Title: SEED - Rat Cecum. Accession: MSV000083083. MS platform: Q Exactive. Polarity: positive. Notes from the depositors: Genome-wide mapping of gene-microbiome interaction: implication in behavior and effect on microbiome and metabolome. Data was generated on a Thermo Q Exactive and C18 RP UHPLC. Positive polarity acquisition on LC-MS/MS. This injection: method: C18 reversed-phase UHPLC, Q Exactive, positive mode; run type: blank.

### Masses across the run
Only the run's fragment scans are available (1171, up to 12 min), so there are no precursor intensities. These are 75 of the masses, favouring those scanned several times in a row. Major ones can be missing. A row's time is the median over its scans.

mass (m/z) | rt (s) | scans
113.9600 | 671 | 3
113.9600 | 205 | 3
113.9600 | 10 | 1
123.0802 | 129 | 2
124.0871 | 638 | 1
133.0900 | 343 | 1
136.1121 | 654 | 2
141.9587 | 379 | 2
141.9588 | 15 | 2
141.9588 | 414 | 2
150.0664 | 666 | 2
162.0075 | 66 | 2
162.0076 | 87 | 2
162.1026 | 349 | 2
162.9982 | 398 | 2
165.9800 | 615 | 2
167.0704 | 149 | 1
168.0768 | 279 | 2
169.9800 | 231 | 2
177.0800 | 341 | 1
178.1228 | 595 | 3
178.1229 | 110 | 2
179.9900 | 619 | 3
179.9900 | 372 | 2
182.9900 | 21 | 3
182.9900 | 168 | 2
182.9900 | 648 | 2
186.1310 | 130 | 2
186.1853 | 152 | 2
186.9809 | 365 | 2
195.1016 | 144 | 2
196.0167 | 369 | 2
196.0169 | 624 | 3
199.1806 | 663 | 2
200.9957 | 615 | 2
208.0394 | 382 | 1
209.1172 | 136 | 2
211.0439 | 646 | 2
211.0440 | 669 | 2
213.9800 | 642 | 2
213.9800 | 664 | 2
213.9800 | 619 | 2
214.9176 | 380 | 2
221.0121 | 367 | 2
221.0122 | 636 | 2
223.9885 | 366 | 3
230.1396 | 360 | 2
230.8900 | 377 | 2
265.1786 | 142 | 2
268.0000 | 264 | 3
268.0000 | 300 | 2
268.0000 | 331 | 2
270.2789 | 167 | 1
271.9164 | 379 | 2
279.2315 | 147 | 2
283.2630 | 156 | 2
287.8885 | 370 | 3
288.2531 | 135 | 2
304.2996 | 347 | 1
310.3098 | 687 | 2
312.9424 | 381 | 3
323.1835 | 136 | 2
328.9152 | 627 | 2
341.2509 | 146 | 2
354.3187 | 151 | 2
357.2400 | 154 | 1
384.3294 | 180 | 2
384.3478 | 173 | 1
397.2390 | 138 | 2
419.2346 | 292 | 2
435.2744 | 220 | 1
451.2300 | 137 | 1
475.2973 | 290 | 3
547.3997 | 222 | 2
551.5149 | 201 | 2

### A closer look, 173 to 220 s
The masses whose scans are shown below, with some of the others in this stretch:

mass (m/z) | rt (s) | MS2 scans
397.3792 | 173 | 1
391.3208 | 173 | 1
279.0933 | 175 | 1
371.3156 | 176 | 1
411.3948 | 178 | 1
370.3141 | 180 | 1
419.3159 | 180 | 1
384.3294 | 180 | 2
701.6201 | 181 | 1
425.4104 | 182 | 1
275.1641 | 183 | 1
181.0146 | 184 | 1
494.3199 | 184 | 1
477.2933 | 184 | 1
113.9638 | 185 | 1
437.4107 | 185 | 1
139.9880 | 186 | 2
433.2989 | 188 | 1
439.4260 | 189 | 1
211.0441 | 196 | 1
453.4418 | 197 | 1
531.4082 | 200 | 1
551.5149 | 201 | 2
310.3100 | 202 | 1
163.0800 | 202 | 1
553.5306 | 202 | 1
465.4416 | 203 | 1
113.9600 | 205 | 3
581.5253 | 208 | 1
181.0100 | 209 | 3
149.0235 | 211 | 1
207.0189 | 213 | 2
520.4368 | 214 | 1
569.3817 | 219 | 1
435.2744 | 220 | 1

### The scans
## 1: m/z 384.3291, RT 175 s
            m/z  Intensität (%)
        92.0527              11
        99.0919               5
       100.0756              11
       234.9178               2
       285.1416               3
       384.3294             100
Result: Not annotated.

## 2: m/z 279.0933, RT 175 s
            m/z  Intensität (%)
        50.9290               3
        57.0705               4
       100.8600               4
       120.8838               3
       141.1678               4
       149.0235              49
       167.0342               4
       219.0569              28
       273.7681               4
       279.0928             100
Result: Ion formula C18H16OP+; adduct and structure open.

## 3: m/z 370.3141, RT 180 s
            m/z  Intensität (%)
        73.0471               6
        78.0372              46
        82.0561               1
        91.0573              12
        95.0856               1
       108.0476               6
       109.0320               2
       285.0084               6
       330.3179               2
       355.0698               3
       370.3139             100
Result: Ranked ion formulas (unconfirmed): C22H44NOS+, score 0.51. The first would be C22H43NOS as [M+H]+. Assuming C22H44NOS+: peaks explained: 108.0476 C3H10NOS+, 91.0573 C4H11S+, 78.0372 C2H8NS+.

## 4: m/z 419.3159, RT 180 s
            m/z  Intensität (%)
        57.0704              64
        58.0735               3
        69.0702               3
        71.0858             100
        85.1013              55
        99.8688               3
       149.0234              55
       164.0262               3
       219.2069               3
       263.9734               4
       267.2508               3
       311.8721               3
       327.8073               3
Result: C26H43O4+; most likely C26H42O4 as [M+H]+. No structure assigned. Likely class: Benzene and substituted derivatives.
Peaks:
- 57.0704 = C4H9+
- 71.0858 = C5H11+
- 85.1013 = C6H13+
- 149.0234 = C8H5O3+

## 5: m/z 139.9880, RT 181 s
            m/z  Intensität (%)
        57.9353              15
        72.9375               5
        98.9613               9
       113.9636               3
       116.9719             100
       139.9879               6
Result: Likely inorganic or metal-containing ion.

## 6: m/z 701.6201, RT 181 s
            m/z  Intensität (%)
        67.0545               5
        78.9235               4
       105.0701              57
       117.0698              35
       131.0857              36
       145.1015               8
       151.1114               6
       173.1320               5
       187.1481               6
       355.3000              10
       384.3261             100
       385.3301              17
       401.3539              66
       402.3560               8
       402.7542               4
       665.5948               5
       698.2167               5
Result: Tentatively CCCCCCC(O)CCCCCCCCCCC(=O)NCc1cccc(CNC(=O)CCCCCCCCCCC(O)CCCCCC)c1 or a related isomer (C44H80N2O4, [M+H]+). Likely class: Fatty Acyls.
Peaks:
- 67.0545 = C5H7+
- 105.0701 = C8H9+
- 117.0698 = C9H9+
- 131.0857 = C10H11+
- 145.1015 = C11H13+
- 151.1114 = C10H15O+
- 173.1320 = C13H17+
- 187.1481 = C14H19+
- 355.3000 = C25H39O+
- 384.3261 = C26H42NO+
- 401.3539 = C26H45N2O+

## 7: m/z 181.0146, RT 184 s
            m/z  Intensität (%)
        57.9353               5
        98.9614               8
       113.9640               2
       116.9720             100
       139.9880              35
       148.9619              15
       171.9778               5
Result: Likely inorganic or metal-containing ion.

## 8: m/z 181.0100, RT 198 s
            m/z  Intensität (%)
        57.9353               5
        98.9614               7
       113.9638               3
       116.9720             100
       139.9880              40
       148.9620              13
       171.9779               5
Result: Likely inorganic or metal-containing ion.

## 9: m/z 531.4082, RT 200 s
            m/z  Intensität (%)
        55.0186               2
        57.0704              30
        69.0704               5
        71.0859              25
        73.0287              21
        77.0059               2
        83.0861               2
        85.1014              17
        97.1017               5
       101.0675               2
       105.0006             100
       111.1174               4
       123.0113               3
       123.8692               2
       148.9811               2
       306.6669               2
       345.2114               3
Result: Likely CCCCCCCCCCCCOC(=O)CCSCCC(=O)OCCCCCCC(O)CCCCC or a close isomer (C30H58O5S, [M+H]+). Likely class: Carboxylic acids and derivatives.
Peaks:
- 57.0704 = C4H9+
- 69.0704 = C5H9+
- 71.0859 = C5H11+
- 73.0287 = C3H5O2+
- 85.1014 = C6H13+
- 97.1017 = C7H13+
- 105.0006 = C3H5O2S+

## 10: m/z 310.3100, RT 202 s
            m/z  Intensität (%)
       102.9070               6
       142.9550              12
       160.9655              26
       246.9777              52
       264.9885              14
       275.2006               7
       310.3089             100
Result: Ion formula C20H40NO+; adduct and structure open. May be an in-source fragment.

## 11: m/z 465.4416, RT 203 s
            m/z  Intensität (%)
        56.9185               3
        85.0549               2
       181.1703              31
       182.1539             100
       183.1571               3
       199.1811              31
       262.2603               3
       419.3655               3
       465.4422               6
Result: Ranked ion formulas (unconfirmed): C29H57N2O2+, score 0.87. The first would be C29H56N2O2 as [M+H]+. Assuming C29H57N2O2+: fragments: 199.1811 C11H23N2O+, 182.1539 C11H20NO+, 181.1703 C11H21N2+.

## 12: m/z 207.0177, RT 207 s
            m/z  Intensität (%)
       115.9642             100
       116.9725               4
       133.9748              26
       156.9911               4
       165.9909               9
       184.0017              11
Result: Likely inorganic or metal-containing ion. A better scan would help confirm this.

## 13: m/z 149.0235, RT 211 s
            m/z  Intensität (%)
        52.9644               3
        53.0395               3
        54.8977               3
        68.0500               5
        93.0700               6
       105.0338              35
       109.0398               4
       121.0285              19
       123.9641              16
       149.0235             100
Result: Ion formula C8H5O3+; adduct and structure open.
Peaks:
- 105.0338 = C7H5O+ (loss of CO2)
- 121.0285 = C7H5O2+ (loss of CO)
- 149.0235 = precursor

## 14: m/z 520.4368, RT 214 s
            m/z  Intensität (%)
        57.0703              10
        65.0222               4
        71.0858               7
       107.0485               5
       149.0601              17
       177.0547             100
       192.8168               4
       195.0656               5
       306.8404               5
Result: C32H58NO4+; most likely C32H54O4 as [M+NH4]+. No structure assigned.
Peaks:
- 57.0703 = C4H9+
- 71.0858 = C5H11+
- 107.0485 = C7H7O+
- 149.0601 = C9H9O2+
- 177.0547 = C10H9O3+
- 195.0656 = C10H11O4+

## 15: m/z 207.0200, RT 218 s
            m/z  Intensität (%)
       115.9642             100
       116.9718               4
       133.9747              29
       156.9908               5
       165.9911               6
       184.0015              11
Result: Likely inorganic or metal-containing ion. A better scan would help confirm this.

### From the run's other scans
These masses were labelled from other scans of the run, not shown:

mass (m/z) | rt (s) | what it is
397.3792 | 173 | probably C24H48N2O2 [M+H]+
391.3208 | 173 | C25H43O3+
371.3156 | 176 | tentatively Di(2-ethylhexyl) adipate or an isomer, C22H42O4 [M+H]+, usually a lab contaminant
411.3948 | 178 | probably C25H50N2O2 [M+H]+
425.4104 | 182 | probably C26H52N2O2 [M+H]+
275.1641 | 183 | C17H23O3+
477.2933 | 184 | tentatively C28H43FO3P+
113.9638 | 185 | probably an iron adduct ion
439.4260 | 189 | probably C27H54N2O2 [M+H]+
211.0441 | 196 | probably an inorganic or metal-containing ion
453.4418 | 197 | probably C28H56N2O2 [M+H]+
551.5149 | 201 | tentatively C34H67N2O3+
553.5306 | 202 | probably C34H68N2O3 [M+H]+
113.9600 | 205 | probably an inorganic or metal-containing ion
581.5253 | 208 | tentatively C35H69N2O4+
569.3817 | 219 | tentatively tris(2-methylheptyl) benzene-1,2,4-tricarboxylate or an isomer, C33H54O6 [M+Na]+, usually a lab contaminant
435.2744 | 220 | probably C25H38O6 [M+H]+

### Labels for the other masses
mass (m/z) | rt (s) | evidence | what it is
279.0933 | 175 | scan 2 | probably C18H16OP+
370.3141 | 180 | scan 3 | no label
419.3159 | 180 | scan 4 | probably C26H42O4 [M+H]+
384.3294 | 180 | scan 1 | no label
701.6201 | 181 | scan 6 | tentatively CCCCCCC(O)CCCCCCCCCCC(=O)NCc1cccc(CNC(=O)CCCCCCCCCCC(O)CCCCCC)c1 or an isomer, C44H80N2O4 [M+H]+, usually a lab contaminant
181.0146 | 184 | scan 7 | probably an inorganic or metal-containing ion
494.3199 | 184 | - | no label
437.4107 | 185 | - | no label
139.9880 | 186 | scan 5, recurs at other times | probably an inorganic or metal-containing ion (perhaps background, or a peak's tail)
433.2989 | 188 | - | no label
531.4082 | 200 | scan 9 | likely CCCCCCCCCCCCOC(=O)CCSCCC(=O)OCCCCCCC(O)CCCCC or an isomer, C30H58O5S [M+H]+, usually a lab contaminant
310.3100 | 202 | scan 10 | probably C20H40NO+
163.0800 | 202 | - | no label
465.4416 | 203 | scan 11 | no label
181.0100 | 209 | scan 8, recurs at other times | probably an inorganic or metal-containing ion (perhaps background, or a peak's tail)
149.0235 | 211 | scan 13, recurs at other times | C8H5O3+ (perhaps background, or a peak's tail)
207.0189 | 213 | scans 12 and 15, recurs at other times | probably an inorganic or metal-containing ion (perhaps background, or a peak's tail)
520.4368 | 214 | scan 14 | probably C32H54O4 [M+NH4]+